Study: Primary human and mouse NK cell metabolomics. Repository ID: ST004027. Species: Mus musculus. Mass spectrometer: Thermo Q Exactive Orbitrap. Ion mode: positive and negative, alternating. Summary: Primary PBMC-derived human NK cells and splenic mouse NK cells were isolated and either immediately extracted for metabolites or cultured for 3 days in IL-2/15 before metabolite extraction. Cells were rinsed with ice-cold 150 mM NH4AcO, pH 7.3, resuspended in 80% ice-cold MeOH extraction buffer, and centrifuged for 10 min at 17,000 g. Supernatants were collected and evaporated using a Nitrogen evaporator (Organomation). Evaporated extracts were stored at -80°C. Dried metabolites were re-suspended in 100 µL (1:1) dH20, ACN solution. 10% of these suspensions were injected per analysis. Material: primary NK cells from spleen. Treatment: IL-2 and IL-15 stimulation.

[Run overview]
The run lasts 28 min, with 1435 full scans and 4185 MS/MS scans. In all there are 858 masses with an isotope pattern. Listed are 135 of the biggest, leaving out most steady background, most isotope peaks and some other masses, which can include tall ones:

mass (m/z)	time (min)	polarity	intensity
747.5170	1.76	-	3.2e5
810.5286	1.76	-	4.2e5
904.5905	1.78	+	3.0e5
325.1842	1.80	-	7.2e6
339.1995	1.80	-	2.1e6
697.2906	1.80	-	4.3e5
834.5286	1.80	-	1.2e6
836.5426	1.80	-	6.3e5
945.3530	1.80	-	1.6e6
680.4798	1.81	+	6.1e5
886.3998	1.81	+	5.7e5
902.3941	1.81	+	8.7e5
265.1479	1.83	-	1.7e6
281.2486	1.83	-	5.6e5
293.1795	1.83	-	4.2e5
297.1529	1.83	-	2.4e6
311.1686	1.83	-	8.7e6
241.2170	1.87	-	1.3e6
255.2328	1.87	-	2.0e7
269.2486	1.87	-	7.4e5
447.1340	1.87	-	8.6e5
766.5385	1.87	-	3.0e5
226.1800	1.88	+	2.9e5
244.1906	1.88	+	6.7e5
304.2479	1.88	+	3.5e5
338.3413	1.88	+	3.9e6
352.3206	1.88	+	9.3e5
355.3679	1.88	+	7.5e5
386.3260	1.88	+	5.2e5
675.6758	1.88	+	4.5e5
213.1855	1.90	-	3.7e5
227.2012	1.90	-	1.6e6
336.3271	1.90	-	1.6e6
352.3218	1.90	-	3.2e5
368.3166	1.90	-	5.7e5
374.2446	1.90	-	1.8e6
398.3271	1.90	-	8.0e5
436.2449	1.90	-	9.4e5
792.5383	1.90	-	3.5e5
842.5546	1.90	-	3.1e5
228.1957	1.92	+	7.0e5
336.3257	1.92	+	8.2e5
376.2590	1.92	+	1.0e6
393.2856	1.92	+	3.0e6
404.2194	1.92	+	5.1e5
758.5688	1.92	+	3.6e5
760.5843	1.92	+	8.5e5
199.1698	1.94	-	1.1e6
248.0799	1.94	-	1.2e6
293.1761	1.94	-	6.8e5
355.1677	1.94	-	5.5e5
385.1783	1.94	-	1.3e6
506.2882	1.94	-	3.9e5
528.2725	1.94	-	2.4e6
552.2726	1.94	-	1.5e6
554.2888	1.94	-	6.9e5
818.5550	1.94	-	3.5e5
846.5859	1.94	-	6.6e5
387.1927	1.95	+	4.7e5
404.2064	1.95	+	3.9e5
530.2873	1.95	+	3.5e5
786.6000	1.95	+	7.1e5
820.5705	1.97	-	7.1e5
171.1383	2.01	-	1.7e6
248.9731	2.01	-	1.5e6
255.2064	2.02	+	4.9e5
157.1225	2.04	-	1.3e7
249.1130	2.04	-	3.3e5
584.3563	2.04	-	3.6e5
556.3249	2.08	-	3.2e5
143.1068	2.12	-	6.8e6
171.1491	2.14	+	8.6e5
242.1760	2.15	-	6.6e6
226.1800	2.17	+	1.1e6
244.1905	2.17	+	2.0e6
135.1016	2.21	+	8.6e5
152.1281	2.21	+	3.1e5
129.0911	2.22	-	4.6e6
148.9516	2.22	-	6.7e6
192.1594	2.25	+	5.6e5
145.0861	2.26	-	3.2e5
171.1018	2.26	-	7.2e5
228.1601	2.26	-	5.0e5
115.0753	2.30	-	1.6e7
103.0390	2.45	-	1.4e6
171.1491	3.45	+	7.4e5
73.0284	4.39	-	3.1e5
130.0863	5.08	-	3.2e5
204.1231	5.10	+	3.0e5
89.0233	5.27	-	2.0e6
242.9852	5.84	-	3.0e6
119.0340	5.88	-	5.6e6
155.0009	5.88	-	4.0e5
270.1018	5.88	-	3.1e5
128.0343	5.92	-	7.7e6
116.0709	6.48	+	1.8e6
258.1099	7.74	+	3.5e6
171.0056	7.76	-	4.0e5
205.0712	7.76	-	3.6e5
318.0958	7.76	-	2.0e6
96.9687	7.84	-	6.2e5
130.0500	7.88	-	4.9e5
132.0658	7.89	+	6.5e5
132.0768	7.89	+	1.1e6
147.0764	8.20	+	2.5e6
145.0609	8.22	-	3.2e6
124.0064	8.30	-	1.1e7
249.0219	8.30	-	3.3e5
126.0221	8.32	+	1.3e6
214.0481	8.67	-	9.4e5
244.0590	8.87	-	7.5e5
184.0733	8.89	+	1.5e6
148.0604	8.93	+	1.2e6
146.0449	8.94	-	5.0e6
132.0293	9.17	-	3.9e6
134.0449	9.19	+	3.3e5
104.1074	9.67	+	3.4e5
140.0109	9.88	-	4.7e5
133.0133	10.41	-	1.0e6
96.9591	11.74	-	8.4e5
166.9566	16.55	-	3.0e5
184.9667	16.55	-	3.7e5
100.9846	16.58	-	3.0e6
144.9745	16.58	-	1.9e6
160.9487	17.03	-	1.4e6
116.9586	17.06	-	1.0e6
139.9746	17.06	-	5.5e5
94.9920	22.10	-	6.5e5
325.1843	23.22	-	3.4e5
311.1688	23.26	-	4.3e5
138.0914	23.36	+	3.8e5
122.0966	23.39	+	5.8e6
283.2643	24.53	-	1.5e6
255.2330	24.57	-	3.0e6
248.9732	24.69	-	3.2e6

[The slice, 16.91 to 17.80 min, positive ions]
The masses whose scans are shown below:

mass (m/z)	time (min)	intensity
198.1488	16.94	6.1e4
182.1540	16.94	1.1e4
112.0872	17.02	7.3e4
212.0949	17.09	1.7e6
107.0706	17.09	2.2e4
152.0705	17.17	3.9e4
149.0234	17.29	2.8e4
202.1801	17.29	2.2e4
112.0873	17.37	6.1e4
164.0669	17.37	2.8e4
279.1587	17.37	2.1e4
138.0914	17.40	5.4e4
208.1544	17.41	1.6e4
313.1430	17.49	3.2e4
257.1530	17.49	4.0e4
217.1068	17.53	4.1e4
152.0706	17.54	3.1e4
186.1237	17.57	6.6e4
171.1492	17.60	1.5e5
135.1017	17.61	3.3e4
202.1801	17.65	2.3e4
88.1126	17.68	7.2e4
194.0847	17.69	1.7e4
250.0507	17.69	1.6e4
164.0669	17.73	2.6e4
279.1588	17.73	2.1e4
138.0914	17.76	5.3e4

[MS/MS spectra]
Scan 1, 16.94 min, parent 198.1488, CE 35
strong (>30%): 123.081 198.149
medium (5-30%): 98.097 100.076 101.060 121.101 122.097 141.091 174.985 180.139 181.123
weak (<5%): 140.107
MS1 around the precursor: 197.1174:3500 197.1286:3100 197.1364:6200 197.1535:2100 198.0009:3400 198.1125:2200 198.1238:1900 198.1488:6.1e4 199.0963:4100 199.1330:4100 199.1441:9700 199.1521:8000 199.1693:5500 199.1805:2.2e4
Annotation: Ion formula C11H20NO2+; adduct and structure open. Estimated probability 1.00.
Peak formulas, by exact mass:
- m/z 198.149 C11H20NO2+ precursor
- m/z 181.123 C11H17O2+ (NH3 lost)
- m/z 180.139 C11H18NO+ (H2O lost)
- m/z 141.091 C8H13O2+ (C3H7N lost)
- m/z 123.081 C8H11O+ (C3H9NO lost)
- m/z 122.097 C8H12N+ (C3H8O2 lost)
- m/z 121.101 C9H13+ (C2H7NO2 lost)
- m/z 101.060 C5H9O2+ (C6H11N lost)
- m/z 100.076 C5H10NO+ (C6H10O lost)
- m/z 98.097 C6H12N+

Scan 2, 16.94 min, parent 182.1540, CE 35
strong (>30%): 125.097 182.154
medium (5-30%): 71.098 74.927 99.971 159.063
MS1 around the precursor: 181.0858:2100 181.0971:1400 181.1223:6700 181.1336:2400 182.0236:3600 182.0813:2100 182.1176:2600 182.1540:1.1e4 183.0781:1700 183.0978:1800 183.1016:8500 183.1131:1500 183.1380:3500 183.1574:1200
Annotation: Ion formula probably C11H20NO+.

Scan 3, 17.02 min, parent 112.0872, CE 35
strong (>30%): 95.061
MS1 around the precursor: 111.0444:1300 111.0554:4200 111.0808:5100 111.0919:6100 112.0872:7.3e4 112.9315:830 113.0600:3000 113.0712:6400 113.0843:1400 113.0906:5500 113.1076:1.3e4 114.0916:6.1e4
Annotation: Histamine, NCCc1c[nH]cn1 or a close isomer (C5H9N3, [M+H]+). Estimated probability 0.93.
Peak formulas, by exact mass:
- m/z 95.061 C5H7N2+ (NH3 lost)
Structure candidates for C5H9N3 [M+H]+, most likely first:
- Histamine, NCCc1c[nH]cn1, p=0.48
- other, p=0.52

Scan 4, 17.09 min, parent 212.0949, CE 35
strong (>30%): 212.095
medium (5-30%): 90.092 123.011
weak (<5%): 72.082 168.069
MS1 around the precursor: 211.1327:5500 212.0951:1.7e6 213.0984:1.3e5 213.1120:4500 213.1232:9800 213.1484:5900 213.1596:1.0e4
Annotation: Ion formula C7H18NO4S+; adduct and structure open. Estimated probability 1.00.
Peak formulas, by exact mass:
- m/z 212.095 C7H18NO4S+ precursor
- m/z 168.069 C5H14NO3S+ (C2H4O lost)
- m/z 123.011 C3H7O3S+ (C4H11NO lost)
- m/z 90.092 C4H12NO+
- m/z 72.082 C4H10N+

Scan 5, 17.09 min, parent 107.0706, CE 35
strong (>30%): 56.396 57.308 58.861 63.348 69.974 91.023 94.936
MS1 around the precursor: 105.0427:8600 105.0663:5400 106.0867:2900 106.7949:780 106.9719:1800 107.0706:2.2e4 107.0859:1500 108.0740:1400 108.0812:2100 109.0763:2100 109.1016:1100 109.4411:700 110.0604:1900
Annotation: Ion formula probably C4H11O3+. Some main peaks are unassigned, so the spectrum may be mixed.

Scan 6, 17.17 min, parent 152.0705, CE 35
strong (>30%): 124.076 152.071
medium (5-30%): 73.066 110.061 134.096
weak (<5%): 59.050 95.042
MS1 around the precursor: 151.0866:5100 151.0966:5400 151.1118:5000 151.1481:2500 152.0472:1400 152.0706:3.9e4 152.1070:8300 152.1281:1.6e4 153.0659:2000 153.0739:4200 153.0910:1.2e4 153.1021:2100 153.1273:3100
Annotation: Ion formula C8H10NO2+; adduct and structure open. Estimated probability 1.00.
Peak formulas, by exact mass:
- m/z 152.071 C8H10NO2+ precursor
- m/z 124.076 C7H10NO+ (CO lost)
- m/z 110.061 C6H8NO+ (C2H2O lost)
- m/z 59.050 C3H7O+ (C5H3NO lost)
Structure candidates for C8H9NO2 [M+H]+, most likely first:
- Acetaminophen, CC(=O)Nc1ccc(O)cc1, p=0.13
- other, p=0.87

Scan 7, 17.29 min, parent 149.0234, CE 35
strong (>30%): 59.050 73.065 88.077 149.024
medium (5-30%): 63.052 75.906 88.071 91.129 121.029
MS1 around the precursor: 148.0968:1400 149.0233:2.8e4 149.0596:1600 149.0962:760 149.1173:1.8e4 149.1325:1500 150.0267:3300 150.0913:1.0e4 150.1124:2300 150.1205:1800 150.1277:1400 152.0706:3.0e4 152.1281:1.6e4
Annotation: Ion formula C8H5O3+; adduct and structure open. A better scan would help confirm this. Some main peaks are unassigned, so the spectrum may be mixed.

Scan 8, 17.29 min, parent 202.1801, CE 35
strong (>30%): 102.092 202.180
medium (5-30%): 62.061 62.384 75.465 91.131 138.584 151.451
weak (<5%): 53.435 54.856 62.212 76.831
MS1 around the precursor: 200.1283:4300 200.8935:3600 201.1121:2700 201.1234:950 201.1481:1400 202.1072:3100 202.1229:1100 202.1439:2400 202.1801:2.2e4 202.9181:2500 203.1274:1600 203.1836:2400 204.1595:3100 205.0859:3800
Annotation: Ion C11H24NO2+, likely [M+H]+ of C11H23NO2; structure open. Estimated probability 0.83.
Peak formulas, by exact mass:
- m/z 202.180 C11H24NO2+ precursor
- m/z 102.092 C5H12NO+
- m/z 62.061 C2H8NO+

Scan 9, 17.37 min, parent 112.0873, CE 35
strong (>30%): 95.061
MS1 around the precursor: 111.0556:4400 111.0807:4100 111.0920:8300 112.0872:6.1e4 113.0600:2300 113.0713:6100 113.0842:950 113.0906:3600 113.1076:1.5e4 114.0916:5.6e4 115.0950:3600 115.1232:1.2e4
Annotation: Ion formula probably C5H10N3+. Another ion of the same compound would help confirm this. Estimated probability 0.84.
Peak formulas, by exact mass:
- m/z 95.061 C5H7N2+ (NH3 lost)

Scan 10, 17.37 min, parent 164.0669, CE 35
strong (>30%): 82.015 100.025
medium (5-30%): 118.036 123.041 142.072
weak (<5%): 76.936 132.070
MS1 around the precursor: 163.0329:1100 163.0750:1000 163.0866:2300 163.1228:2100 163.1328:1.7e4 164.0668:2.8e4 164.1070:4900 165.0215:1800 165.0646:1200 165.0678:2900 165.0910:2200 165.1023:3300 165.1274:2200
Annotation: Reads as magnesium adduct ion (MgC6H10N3O+). Estimated probability 0.56.

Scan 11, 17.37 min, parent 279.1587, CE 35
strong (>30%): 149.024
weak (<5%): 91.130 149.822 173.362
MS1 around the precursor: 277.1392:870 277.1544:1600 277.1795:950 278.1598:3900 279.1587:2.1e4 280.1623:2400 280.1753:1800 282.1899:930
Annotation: Ion C16H23O4+, likely [M+H]+ of C16H22O4; structure open. Estimated probability 0.71.
Peak formulas, by exact mass:
- m/z 149.024 C8H5O3+

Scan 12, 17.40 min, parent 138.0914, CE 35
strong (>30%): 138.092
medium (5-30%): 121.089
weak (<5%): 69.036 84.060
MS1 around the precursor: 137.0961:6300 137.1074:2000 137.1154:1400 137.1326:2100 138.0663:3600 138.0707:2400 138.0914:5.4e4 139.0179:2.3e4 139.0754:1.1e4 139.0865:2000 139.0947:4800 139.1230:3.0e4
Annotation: Ion formula probably C8H12NO+. Estimated probability 0.71.

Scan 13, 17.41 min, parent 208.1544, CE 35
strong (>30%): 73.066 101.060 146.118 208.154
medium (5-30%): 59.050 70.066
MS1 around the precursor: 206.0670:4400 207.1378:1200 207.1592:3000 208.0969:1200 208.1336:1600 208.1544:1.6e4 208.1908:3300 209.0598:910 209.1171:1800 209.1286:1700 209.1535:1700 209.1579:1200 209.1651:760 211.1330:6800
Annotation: Ion formula probably C9H22NO4+. Estimated probability 0.65.
Peak formulas, by exact mass:
- m/z 208.154 C9H22NO4+ precursor
- m/z 101.060 C5H9O2+
- m/z 73.066 C4H9O+
- m/z 59.050 C3H7O+

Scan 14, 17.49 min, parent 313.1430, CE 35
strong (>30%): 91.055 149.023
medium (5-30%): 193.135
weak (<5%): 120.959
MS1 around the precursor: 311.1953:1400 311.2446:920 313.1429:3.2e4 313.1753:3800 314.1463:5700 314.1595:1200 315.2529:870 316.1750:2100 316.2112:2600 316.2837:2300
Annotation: Likely Benzyl butyl phthalate, CCCCOC(=O)c1ccccc1C(=O)OCc1ccccc1 or a close isomer (C19H20O4, [M+H]+). Estimated probability 0.86. Likely class: Benzene and substituted derivatives.
Peak formulas, by exact mass:
- m/z 149.023 C8H5O3+
- m/z 91.055 C7H7+

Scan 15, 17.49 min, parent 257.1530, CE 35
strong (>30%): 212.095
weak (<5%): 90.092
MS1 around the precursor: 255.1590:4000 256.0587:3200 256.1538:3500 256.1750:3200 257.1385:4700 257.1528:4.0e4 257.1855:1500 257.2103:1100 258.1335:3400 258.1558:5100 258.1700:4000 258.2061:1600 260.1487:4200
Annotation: Ion formula probably C12H21N2O4+. Another ion of the same compound would help confirm this. Some main peaks are unassigned, so the spectrum may be mixed.

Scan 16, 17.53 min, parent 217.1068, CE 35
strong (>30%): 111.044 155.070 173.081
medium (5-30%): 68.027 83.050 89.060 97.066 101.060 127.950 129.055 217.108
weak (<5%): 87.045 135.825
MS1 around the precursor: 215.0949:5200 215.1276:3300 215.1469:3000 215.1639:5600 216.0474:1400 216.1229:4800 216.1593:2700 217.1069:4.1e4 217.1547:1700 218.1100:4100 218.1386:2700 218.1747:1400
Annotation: Tentatively Lactone G (AA-DEG), O=C1CCCCC(=O)OCCOCCO1 or a related isomer (C10H16O5, [M+H]+). Estimated probability 0.61.
Peak formulas, by exact mass:
- m/z 217.108 C10H17O5+ precursor
- m/z 173.081 C8H13O4+ (C2H4O lost)
- m/z 155.070 C8H11O3+ (C2H6O2 lost)
- m/z 129.055 C6H9O3+ (C4H8O2 lost)
- m/z 111.044 C6H7O2+
- m/z 101.060 C5H9O2+
- m/z 97.066 C6H9O+
- m/z 89.060 C4H9O2+
- m/z 87.045 C4H7O2+
- m/z 83.050 C5H7O+
Structure candidates for C10H16O5 [M+H]+, most likely first:
- Lactone G (AA-DEG), O=C1CCCCC(=O)OCCOCCO1, p=0.31
- other, p=0.69

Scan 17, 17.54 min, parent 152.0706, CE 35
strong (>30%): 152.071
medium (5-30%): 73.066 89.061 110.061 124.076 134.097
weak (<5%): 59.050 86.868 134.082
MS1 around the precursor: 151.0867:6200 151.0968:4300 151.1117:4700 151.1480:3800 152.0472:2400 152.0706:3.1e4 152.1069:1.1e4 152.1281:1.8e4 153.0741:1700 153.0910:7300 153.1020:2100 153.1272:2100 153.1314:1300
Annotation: Ion formula C8H10NO2+; adduct and structure open. The spectrum may be mixed.

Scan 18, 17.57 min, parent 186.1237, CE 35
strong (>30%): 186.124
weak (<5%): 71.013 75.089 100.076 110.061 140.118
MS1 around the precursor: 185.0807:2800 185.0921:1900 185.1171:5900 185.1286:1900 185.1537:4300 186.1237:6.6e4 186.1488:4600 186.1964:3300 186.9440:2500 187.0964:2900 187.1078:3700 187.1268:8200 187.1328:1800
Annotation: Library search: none. Formula candidates: C8H16N3O2+ 0.71. If right, neutral C8H15N3O2, [M+H]+. If C8H16N3O2+: fragment formulas: 140.118 C7H14N3+, 110.061 C6H8NO+, 100.076 C5H10NO+, 71.013 C3H3O2+. Precursor loses CH2O2 to 140.118.

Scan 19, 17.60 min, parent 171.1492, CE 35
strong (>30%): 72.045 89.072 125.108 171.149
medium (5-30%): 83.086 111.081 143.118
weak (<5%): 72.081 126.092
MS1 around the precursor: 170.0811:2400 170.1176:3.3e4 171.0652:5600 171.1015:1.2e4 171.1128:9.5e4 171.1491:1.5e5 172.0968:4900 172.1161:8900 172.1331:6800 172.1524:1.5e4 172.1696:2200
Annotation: Ion C9H19N2O+, likely [M+H]+ of C9H18N2O; structure open. Estimated probability 0.85.
Peak formulas, by exact mass:
- m/z 171.149 C9H19N2O+ precursor
- m/z 143.118 C7H15N2O+ (C2H4 lost)
- m/z 125.108 C7H13N2+ (C2H6O lost)
- m/z 111.081 C7H11O+ (C2H8N2 lost)
- m/z 89.072 C3H9N2O+ (C6H10 lost)
- m/z 83.086 C6H11+ (C3H8N2O lost)
- m/z 72.045 C3H6NO+ (C6H13N lost)

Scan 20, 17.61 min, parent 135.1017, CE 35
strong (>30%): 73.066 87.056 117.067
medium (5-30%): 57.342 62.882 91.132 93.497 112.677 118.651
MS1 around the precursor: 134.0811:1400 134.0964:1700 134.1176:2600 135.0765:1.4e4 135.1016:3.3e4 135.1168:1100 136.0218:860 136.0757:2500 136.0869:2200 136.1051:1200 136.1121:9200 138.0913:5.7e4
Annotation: Tentatively 2-(2-Ethoxyethoxy)ethanol, CCOCCOCCO or a related isomer (C6H14O3, [M+H]+). Some main peaks are unassigned, so the spectrum may be mixed.

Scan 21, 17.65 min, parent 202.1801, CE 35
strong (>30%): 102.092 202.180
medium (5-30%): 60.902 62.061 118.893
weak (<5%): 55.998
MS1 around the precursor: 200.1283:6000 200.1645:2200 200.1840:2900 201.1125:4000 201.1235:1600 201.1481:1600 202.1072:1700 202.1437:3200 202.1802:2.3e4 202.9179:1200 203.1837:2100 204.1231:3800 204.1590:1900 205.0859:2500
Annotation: Ion C11H24NO2+, likely [M+H]+ of C11H23NO2; structure open. Estimated probability 0.78.
Peak formulas, by exact mass:
- m/z 202.180 C11H24NO2+ precursor
- m/z 102.092 C5H12NO+
- m/z 62.061 C2H8NO+
Structure candidates for C11H23NO2 [M+H]+, most likely first:
- 4-Hydroxy-1-(2-hydroxyethyl)-2,2,6,6-tetramethylpiperidine, CC1(C)CC(O)CC(C)(C)N1CCO, p=0.16
- other, p=0.84

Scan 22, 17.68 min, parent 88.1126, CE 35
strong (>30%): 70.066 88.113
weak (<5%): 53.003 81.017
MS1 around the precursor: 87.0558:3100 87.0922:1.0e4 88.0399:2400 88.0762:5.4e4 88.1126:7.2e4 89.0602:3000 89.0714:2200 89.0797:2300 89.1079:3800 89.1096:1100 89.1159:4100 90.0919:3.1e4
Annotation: Ion formula probably C5H14N+.

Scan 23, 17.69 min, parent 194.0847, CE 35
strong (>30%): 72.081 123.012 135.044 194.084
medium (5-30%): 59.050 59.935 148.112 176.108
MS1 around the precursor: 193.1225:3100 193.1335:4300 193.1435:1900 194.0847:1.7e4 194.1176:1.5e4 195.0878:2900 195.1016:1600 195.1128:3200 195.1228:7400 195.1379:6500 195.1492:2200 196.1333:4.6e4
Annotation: Ion C7H16NO3S+, likely [M+H-H2O]+ of C7H17NO4S; structure open. A better scan would help confirm this. Estimated probability 0.71. The spectrum may be mixed.
Peak formulas, by exact mass:
- m/z 194.084 C7H16NO3S+ precursor
- m/z 123.012 C3H7O3S+ (C4H9N lost)
- m/z 72.081 C4H10N+
- m/z 59.050 C3H7O+
Structure candidates for C7H17NO4S [M+H-H2O]+, most likely first:
- 3-[2-hydroxypropyl(methyl)amino]propane-1-sulfonic acid, CC(O)CN(C)CCCS(=O)(=O)O, p=0.32
- other, p=0.68

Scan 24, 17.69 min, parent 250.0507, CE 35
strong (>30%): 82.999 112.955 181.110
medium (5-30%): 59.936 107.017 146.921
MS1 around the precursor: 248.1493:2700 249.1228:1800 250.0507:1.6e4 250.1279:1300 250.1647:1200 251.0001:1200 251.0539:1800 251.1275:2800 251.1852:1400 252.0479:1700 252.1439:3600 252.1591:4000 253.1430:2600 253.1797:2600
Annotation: Ion formula probably C7H17KNO4S+. Another ion of the same compound would help confirm this. Some main peaks are unassigned, so the spectrum may be mixed.

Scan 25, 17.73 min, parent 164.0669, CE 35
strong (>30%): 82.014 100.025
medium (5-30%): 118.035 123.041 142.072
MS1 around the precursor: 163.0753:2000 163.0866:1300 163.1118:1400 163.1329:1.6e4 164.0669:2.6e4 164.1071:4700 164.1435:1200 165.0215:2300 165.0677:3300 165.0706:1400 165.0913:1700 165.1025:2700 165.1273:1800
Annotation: Reads as magnesium adduct ion (MgC6H10N3O+). Estimated probability 0.56.

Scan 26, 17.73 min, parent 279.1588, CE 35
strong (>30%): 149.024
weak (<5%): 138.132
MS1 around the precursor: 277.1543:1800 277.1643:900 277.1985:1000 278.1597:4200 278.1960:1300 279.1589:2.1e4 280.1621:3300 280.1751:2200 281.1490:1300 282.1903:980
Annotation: Tentatively Diisobutyl phthalate, CC(C)COC(=O)c1ccccc1C(=O)OCC(C)C or a related isomer (C16H22O4, [M+H]+). Estimated probability 0.52.
Peak formulas, by exact mass:
- m/z 149.024 C8H5O3+

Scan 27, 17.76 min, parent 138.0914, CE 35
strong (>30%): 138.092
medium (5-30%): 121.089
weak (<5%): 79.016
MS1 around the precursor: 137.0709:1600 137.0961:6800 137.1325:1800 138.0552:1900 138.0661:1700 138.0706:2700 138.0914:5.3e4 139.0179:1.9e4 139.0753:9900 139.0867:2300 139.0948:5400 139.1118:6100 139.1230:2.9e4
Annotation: Ion C8H12NO+, likely [M+H]+ of C8H11NO; structure open. A better scan would help confirm this. Estimated probability 0.73.
Peak formulas, by exact mass:
- m/z 138.092 C8H12NO+ precursor
- m/z 79.016 C5H3O+ (C3H9N lost)
Structure candidates for C8H11NO [M+H]+, most likely first:
- N,N-Dimethylaniline N-oxide, C[N+](C)([O-])c1ccccc1, p=0.26
- N-(2,6-dimethylphenyl)hydroxylamine, Cc1cccc(C)c1NO, p=0.04
- other, p=0.70

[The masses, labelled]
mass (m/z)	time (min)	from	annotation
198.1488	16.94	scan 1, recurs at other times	C11H20NO2+ (perhaps background, or a peak's tail)
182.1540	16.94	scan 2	tentatively C11H20NO+
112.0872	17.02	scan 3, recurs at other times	Histamine or an isomer, C5H9N3 [M+H]+ (perhaps background, or a peak's tail)
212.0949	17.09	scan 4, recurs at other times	C7H18NO4S+ (perhaps background, or a peak's tail)
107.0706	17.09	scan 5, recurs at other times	tentatively C4H11O3+ (the spectrum may be mixed) (perhaps background, or a peak's tail)
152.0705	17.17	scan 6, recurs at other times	C8H10NO2+ (perhaps background, or a peak's tail)
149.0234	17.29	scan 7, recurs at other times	probably C8H5O3+ (the spectrum may be mixed) (perhaps background, or a peak's tail)
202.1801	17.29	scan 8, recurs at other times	probably C11H23NO2 [M+H]+ (perhaps background, or a peak's tail)
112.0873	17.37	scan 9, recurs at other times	tentatively C5H10N3+ (perhaps background, or a peak's tail)
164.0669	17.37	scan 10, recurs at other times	probably a magnesium adduct ion (perhaps background, or a peak's tail)
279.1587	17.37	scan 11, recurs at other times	probably C16H22O4 [M+H]+ (perhaps background, or a peak's tail)
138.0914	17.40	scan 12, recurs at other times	tentatively C8H12NO+ (perhaps background, or a peak's tail)
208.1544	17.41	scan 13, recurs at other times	tentatively C9H22NO4+ (perhaps background, or a peak's tail)
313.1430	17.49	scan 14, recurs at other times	likely Benzyl butyl phthalate or an isomer, C19H20O4 [M+H]+, usually a lab contaminant (perhaps background, or a peak's tail)
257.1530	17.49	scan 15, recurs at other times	tentatively C12H21N2O4+ (the spectrum may be mixed) (perhaps background, or a peak's tail)
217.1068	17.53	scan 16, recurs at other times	tentatively Lactone G (AA-DEG) or an isomer, C10H16O5 [M+H]+, usually a lab contaminant (perhaps background, or a peak's tail)
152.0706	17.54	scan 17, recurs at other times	probably C8H10NO2+ (the spectrum may be mixed) (perhaps background, or a peak's tail)
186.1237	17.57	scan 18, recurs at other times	unknown (perhaps background, or a peak's tail)
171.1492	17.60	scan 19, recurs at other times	probably C9H18N2O [M+H]+ (perhaps background, or a peak's tail)
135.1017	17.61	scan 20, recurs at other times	tentatively 2-(2-Ethoxyethoxy)ethanol or an isomer, C6H14O3 [M+H]+ (the spectrum may be mixed), usually a lab contaminant (perhaps background, or a peak's tail)
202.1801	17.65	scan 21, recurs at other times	probably C11H23NO2 [M+H]+ (perhaps background, or a peak's tail)
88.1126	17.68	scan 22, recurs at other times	tentatively C5H14N+ (perhaps background, or a peak's tail)
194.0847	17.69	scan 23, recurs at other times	probably C7H17NO4S [M+H-H2O]+ (the spectrum may be mixed) (perhaps background, or a peak's tail)
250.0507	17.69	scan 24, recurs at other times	tentatively C7H17KNO4S+ (the spectrum may be mixed) (perhaps background, or a peak's tail)
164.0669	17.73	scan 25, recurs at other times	probably a magnesium adduct ion (perhaps background, or a peak's tail)
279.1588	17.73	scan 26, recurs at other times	tentatively Diisobutyl phthalate or an isomer, C16H22O4 [M+H]+, usually a lab contaminant (perhaps background, or a peak's tail)
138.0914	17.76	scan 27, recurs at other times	probably C8H11NO [M+H]+ (perhaps background, or a peak's tail)